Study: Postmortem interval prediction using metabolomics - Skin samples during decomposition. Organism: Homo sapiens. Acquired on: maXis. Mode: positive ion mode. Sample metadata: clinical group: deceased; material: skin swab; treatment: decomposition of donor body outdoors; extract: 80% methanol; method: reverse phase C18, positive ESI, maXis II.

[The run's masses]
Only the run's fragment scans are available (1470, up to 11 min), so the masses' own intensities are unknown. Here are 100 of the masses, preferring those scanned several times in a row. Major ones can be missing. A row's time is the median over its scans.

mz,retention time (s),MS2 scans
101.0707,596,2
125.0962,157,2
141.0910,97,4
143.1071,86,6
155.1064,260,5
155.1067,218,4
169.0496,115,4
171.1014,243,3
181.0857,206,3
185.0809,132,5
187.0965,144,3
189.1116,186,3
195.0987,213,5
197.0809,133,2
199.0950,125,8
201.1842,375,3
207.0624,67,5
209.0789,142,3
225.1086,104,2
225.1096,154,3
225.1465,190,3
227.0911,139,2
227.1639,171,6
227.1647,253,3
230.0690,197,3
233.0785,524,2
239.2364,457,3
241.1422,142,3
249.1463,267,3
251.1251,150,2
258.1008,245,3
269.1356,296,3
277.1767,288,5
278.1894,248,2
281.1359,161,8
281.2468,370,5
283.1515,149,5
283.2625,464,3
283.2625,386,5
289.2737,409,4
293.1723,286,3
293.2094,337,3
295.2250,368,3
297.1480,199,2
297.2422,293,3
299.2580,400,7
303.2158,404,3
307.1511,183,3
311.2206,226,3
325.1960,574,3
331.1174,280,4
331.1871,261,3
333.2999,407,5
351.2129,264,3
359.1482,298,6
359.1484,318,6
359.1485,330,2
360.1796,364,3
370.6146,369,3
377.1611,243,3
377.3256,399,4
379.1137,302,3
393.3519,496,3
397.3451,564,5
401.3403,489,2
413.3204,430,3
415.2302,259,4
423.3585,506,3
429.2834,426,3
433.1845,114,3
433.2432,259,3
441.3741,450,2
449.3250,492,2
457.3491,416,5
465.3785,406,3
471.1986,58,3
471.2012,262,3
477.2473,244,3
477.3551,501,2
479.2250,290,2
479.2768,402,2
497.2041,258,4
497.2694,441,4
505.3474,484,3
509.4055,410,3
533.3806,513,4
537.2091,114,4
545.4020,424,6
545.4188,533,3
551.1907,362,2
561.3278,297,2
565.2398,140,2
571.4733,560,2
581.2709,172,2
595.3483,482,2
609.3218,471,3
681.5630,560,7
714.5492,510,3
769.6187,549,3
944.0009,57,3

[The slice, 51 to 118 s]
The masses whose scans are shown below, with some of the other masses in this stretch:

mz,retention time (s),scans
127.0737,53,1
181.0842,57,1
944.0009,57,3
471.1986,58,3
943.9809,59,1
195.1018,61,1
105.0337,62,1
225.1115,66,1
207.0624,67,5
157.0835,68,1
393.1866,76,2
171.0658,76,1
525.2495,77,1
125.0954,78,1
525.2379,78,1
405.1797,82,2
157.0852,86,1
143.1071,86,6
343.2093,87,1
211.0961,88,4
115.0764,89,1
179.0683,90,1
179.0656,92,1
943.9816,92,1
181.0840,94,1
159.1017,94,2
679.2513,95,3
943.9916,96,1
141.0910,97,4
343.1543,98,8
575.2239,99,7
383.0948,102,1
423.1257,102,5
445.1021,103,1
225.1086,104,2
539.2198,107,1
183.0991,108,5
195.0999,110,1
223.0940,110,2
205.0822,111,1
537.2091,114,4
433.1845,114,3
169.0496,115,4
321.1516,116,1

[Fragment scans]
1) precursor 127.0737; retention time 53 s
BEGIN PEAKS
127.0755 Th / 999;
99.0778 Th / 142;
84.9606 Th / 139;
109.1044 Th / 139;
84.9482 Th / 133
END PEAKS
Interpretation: Best ion formula, uncertain: C7H11O2+. This scan alone may not settle the call.

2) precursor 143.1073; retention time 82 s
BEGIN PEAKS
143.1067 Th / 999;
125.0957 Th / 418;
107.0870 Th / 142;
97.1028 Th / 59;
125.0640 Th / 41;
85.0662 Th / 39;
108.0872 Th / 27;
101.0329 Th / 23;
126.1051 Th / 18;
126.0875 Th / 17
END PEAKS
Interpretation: C8H15O2+; most likely C8H14O2 as [M+H]+. No structure assigned. Likely class: Lactones.
Possible structures for C8H14O2 [M+H]+ (probability):
- CCCC1CCCC(=O)O1: 20%
- gamma-Octanolactone, CCCCC1CCC(=O)O1: 12%
- something else: 68%
Peak formulas, by exact mass:
- 85.0662 C5H9O+ loss of C3H6O
- 97.1028 C7H13+ loss of CH2O2
- 107.0870 C8H11+ loss of 2 H2O
- 125.0957 C8H13O+ loss of H2O
- 143.1067 C8H15O2+ (precursor)

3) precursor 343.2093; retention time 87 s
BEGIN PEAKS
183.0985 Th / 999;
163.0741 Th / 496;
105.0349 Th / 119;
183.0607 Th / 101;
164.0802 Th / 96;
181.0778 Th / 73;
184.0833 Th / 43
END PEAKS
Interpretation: Composition C16H32NaO6+; not identified further.
Peak formulas, by exact mass:
- 105.0349 C7H5O+
- 183.0985 C8H16NaO3+

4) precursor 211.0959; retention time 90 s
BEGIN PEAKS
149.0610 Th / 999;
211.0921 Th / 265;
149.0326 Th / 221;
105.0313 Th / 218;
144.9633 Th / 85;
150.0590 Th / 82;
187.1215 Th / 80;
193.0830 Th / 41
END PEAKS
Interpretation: [M+H]+ of C11H14O4, probably 2-(2-Hydroxyethoxy)ethyl benzoate, O=C(OCCOCCO)c1ccccc1. This scan alone may not settle the call.
Possible structures for C11H14O4 [M+H]+ (probability):
- 2-(2-Hydroxyethoxy)ethyl benzoate, O=C(OCCOCCO)c1ccccc1: 77%
- something else: 23%
Peak formulas, by exact mass:
- 149.0610 C9H9O2+ loss of C2H6O2

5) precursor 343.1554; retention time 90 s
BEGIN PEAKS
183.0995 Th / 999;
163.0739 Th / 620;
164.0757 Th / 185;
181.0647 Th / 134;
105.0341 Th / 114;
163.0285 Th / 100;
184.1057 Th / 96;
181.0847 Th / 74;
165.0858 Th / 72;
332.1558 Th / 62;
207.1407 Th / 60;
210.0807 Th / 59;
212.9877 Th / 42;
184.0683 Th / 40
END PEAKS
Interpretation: Best ion formula, uncertain: C20H23O5+. Some main peaks are unassigned, so the spectrum may be mixed.

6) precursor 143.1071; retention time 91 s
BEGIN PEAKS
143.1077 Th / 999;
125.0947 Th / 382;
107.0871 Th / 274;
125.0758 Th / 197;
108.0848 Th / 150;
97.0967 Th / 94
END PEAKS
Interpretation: C8H15O2+; most likely C8H14O2 as [M+H]+. No structure assigned.
Possible structures for C8H14O2 [M+H]+ (probability):
- gamma-Octanolactone, CCCCC1CCC(=O)O1: 43%
- 5,5-dimethyloxepan-2-one, CC1(C)CCOC(=O)CC1: 10%
- 2-hydroxy-2,5,5-trimethylcyclopentan-1-one, CC1(C)CCC(C)(O)C1=O: 6%
- something else: 41%
Peak formulas, by exact mass:
- 107.0871 C8H11+ loss of 2 H2O
- 125.0947 C8H13O+ loss of H2O
- 143.1077 C8H15O2+ (precursor)

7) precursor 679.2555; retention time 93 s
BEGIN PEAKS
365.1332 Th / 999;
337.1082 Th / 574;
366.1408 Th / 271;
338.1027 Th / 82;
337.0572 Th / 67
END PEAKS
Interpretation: Ranked ion formulas (unconfirmed): C26H48O18P+ 0.13. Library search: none.

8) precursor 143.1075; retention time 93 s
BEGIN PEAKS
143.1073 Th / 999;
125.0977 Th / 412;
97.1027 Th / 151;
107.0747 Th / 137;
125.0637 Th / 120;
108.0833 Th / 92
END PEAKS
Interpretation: C8H15O2+; most likely C8H14O2 as [M+H]+. No structure assigned.
Possible structures for C8H14O2 [M+H]+ (probability):
- 2-ethyl-2,3,4,7-tetrahydrooxepin-4-ol, CCC1CC(O)C=CCO1: 16%
- CCCC1CCCC(=O)O1: 8%
- 2,4-dimethyl-5-oxohexanal, CC(=O)C(C)CC(C)C=O: 5%
- gamma-Octanolactone, CCCCC1CCC(=O)O1: 5%
- something else: 66%
Peak formulas, by exact mass:
- 97.1027 C7H13+ loss of CH2O2
- 125.0977 C8H13O+ loss of H2O
- 143.1073 C8H15O2+ (precursor)

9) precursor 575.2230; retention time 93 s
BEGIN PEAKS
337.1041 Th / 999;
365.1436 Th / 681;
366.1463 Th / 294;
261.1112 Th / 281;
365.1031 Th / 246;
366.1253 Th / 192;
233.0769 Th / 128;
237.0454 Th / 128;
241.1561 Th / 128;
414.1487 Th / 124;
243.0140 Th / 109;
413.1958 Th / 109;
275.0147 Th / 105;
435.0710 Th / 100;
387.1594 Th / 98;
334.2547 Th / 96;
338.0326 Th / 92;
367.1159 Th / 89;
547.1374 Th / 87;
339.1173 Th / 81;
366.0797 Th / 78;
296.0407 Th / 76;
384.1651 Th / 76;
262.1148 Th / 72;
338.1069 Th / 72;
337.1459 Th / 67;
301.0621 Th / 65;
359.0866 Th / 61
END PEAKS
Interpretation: C31H36NaO9+; most likely C31H36O9 as [M+Na]+. No structure assigned. This scan alone may not settle the call.
Peak formulas, by exact mass:
- 233.0769 C11H14NaO4+
- 241.1561 C15H22NaO+
- 339.1173 C18H20NaO5+
- 359.0866 C20H16NaO5+
- 435.0710 C21H16NaO9+

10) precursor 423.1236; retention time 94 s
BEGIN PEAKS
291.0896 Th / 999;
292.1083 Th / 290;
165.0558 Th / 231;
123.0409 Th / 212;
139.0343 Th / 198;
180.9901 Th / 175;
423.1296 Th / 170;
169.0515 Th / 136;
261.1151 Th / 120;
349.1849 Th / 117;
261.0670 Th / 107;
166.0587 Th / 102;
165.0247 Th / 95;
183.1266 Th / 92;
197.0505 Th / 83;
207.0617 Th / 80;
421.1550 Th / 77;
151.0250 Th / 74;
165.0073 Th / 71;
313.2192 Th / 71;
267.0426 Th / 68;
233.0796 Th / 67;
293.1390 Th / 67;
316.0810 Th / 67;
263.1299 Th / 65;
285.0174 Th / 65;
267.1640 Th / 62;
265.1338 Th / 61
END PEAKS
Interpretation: [M+H]+ of C20H22O10; a weak lead is Oc1ccc(C2Oc3cc(OC4OCC(O)C(O)C4O)cc(O)c3CC2O)cc1O or something close to it.
Possible structures for C20H22O10 [M+H]+ (probability):
- Oc1ccc(C2Oc3cc(OC4OCC(O)C(O)C4O)cc(O)c3CC2O)cc1O: 21%
- OCC1OC(Oc2cc(O)c3c(c2)OC(c2ccc(O)c(O)c2)C(O)C3)C(O)C1O: 8%
- something else: 71%
Peak formulas, by exact mass:
- 151.0250 C4H7O6+
- 165.0558 C9H9O3+
- 169.0515 C8H9O4+
- 233.0796 C13H13O4+
- 261.1151 C15H17O4+
- 263.1299 C15H19O4+
- 291.0896 C15H15O6+
- 293.1390 C16H21O5+
- 423.1296 C20H23O10+ (precursor)

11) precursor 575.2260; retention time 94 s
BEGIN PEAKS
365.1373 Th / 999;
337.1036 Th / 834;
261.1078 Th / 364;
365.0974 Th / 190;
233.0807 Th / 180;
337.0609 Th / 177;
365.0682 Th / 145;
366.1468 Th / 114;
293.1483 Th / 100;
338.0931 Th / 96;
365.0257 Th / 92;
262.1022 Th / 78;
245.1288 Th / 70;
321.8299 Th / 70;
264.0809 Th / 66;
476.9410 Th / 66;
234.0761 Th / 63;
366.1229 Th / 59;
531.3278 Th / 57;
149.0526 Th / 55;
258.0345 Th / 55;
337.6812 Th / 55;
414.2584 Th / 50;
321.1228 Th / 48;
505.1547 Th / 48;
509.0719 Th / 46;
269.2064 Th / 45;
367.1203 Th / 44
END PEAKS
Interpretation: C31H36NaO9+; most likely C31H36O9 as [M+Na]+. No structure assigned. This scan alone may not settle the call.
Peak formulas, by exact mass:
- 261.1078 C13H18NaO4+
- 293.1483 C18H22NaO2+
- 321.1228 C22H18NaO+
- 365.0682 C20H13O7+
- 365.0974 C19H18NaO6+
- 367.1203 C21H19O6+

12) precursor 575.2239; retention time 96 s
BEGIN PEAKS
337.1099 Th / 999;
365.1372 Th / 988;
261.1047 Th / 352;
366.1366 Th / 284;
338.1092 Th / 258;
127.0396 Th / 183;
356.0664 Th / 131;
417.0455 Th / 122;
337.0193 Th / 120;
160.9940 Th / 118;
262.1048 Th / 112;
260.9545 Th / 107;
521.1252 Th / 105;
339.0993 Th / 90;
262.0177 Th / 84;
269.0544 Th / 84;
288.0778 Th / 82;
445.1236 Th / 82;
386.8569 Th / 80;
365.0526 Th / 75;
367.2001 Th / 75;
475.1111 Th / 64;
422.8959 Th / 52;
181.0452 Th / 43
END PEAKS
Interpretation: C31H36NaO9+; most likely C31H36O9 as [M+Na]+. No structure assigned. This scan alone may not settle the call.
Peak formulas, by exact mass:
- 127.0396 C6H7O3+
- 337.1099 C20H17O5+
- 339.0993 C21H16NaO3+
- 445.1236 C24H22NaO7+

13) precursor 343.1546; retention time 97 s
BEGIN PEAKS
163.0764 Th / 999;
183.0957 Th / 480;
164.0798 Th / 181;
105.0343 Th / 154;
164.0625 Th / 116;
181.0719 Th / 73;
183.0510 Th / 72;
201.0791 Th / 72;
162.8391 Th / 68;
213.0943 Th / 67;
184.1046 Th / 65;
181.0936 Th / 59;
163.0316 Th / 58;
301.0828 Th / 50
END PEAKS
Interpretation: [M+H]+ of C20H22O5; a weak lead is Di(propylene glycol) dibenzoate, CC(COCC(C)OC(=O)c1ccccc1)OC(=O)c1ccccc1 or something close to it.
Possible structures for C20H22O5 [M+H]+ (probability):
- Di(propylene glycol) dibenzoate, CC(COCC(C)OC(=O)c1ccccc1)OC(=O)c1ccccc1: 30%
- 2-(2-benzoyloxypropoxy)propyl benzoate, CC(COC(=O)c1ccccc1)OCC(C)OC(=O)c1ccccc1: 20%
- 3-(3-benzoyloxypropoxy)propyl benzoate, O=C(OCCCOCCCOC(=O)c1ccccc1)c1ccccc1: 10%
- 3-(2-benzoyloxypropoxy)propyl benzoate, CC(COCCCOC(=O)c1ccccc1)OC(=O)c1ccccc1: 4%
- something else: 36%
Peak formulas, by exact mass:
- 105.0343 C7H5O+
- 163.0764 C10H11O2+

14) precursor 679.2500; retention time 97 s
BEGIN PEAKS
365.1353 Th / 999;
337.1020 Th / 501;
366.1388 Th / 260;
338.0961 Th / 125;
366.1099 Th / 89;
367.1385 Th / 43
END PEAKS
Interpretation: Best ion formula, uncertain: C35H35N8O5S+. This scan alone may not settle the call.
Possible structures for C35H34N8O5S [M+H]+ (probability):
- [C-]#[N+]C(=Cc1cc2c(s1)-c1ccc(N(C)CCOC(=O)NCc3ccc(COc4nc(N)nc5nc[nH]c45)cc3)cc1C2(C)C)C(=O)OC: 17%
- COC(=O)C(C#N)=Cc1cc2c(s1)-c1ccc(N(C)CCOC(=O)NCc3ccc(COc4nc(N)nc5nc[nH]c45)cc3)cc1C2(C)C: 8%
- something else: 75%

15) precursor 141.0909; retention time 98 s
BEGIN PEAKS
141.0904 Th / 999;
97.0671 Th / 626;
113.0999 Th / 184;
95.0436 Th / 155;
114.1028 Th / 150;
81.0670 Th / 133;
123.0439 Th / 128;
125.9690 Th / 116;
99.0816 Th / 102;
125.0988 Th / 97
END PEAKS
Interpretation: Best ion formula, uncertain: C8H13O2+. Some main peaks are unassigned, so the spectrum may be mixed.

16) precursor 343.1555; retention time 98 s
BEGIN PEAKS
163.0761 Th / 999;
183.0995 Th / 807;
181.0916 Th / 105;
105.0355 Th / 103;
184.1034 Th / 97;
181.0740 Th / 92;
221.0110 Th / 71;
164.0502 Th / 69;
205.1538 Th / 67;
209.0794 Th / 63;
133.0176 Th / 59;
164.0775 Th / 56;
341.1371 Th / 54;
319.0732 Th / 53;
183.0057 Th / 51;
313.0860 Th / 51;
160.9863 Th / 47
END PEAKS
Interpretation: Best ion formula, uncertain: C20H23O5+. This scan alone may not settle the call. Some main peaks are unassigned, so the spectrum may be mixed.

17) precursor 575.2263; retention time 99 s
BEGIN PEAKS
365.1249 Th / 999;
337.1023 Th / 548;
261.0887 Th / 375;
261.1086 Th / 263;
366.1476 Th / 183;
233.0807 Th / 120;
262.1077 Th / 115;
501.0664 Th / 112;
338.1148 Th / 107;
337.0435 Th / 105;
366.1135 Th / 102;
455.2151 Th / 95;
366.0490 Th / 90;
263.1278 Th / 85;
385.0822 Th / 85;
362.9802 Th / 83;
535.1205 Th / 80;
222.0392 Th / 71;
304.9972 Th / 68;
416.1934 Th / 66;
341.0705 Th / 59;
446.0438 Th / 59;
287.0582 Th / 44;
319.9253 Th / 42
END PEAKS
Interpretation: C31H36NaO9+; most likely C31H36O9 as [M+Na]+. No structure assigned. This scan alone may not settle the call.
Peak formulas, by exact mass:
- 261.1086 C13H18NaO4+
- 287.0582 C15H11O6+
- 337.1023 C18H18NaO5+
- 455.2151 C28H32NaO4+

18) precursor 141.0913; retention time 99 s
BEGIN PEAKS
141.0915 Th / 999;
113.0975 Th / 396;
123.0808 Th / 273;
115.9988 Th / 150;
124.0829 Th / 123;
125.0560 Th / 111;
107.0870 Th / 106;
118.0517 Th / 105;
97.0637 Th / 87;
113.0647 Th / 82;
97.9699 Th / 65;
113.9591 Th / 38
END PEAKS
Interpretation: C8H13O2+; most likely C8H12O2 as [M+H]+. No structure assigned.
Possible structures for C8H12O2 [M+H]+ (probability):
- [(2Z)-2-butylidenecyclopropyl] formate, CCCC=C1CC1OC=O: 20%
- 3-hydroxy-5-methylcyclohex-2-ene-1-carbaldehyde, CC1CC(O)=CC(C=O)C1: 6%
- 3-methylcyclopentane-1,1-dicarbaldehyde, CC1CCC(C=O)(C=O)C1: 3%
- something else: 71%
Peak formulas, by exact mass:
- 97.0637 C6H9O+ loss of C2H4O
- 113.0975 C7H13O+ loss of CO
- 123.0808 C8H11O+ loss of H2O
- 141.0915 C8H13O2+ (precursor)

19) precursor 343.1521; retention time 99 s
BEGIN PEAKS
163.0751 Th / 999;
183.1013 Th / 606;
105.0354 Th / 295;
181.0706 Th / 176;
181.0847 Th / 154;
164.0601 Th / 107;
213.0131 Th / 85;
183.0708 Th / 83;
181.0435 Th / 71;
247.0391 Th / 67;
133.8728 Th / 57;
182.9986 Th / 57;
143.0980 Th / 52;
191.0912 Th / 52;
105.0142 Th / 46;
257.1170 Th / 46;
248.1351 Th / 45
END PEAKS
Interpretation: [M+H]+ of C20H22O5; a weak lead is Di(propylene glycol) dibenzoate, CC(COCC(C)OC(=O)c1ccccc1)OC(=O)c1ccccc1 or something close to it.
Possible structures for C20H22O5 [M+H]+ (probability):
- Di(propylene glycol) dibenzoate, CC(COCC(C)OC(=O)c1ccccc1)OC(=O)c1ccccc1: 30%
- 2-(2-benzoyloxypropoxy)propyl benzoate, CC(COC(=O)c1ccccc1)OCC(C)OC(=O)c1ccccc1: 20%
- 3-(3-benzoyloxypropoxy)propyl benzoate, O=C(OCCCOCCCOC(=O)c1ccccc1)c1ccccc1: 10%
- 3-(2-benzoyloxypropoxy)propyl benzoate, CC(COCCCOC(=O)c1ccccc1)OC(=O)c1ccccc1: 4%
- something else: 36%
Peak formulas, by exact mass:
- 163.0751 C10H11O2+
- 181.0847 C10H13O3+
- 183.1013 C10H15O3+
- 191.0912 C8H15O5+
- 257.1170 C16H17O3+ loss of C4H6O2

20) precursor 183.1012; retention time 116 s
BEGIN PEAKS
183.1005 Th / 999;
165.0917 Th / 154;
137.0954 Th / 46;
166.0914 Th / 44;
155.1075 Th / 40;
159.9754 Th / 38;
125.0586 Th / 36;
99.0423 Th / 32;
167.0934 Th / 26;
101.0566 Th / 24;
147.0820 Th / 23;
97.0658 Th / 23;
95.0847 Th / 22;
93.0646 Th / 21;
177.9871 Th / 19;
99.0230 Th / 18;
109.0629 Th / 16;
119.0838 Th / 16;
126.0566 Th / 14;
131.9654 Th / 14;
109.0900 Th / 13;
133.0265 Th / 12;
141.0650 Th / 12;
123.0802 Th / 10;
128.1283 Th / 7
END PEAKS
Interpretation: Best ion formula, uncertain: C10H15O3+.
Peak formulas, by exact mass:
- 95.0847 C7H11+ loss of C3H4O3
- 97.0658 C6H9O+ loss of C4H6O2
- 123.0802 C8H11O+ loss of C2H4O2
- 125.0586 C7H9O2+ loss of C3H6O
- 137.0954 C9H13O+ loss of CH2O2
- 147.0820 C10H11O+ loss of 2 H2O
- 155.1075 C9H15O2+ loss of CO
- 165.0917 C10H13O2+ loss of H2O
- 183.1005 C10H15O3+ (precursor)

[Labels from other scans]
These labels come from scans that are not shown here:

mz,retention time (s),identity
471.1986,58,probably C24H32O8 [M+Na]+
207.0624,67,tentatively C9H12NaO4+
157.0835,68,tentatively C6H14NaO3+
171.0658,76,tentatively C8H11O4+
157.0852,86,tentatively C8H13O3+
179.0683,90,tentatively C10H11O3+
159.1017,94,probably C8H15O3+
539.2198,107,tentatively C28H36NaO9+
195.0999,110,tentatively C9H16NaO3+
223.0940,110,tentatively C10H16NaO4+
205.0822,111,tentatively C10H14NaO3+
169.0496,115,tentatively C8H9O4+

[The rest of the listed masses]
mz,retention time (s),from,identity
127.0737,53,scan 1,tentatively C7H11O2+
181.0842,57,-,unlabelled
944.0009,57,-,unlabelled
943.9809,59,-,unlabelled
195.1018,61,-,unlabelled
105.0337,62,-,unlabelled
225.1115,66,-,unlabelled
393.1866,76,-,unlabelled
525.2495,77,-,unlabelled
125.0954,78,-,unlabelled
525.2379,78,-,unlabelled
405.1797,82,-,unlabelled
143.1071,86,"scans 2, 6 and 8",probably C8H14O2 [M+H]+
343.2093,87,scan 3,C16H32NaO6+
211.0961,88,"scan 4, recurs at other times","likely 2-(2-Hydroxyethoxy)ethyl benzoate, C11H14O4 [M+H]+, usually a lab contaminant (perhaps background, or a peak's tail)"
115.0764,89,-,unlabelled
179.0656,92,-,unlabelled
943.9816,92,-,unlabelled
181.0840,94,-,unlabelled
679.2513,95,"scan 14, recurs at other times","tentatively C35H35N8O5S+ (perhaps background, or a peak's tail)"
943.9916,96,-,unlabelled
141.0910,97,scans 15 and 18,probably C8H12O2 [M+H]+
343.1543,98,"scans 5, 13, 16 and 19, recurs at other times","tentatively Di(propylene glycol) dibenzoate or an isomer, C20H22O5 [M+H]+, usually a lab contaminant (perhaps background, or a peak's tail)"
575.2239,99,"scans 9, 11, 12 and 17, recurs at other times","probably C31H36O9 [M+Na]+ (perhaps background, or a peak's tail)"
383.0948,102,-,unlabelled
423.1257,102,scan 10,"tentatively Oc1ccc(C2Oc3cc(OC4OCC(O)C(O)C4O)cc(O)c3CC2O)cc1O or an isomer, C20H22O10 [M+H]+"
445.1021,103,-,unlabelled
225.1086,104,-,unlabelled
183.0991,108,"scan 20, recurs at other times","tentatively C10H15O3+ (perhaps background, or a peak's tail)"
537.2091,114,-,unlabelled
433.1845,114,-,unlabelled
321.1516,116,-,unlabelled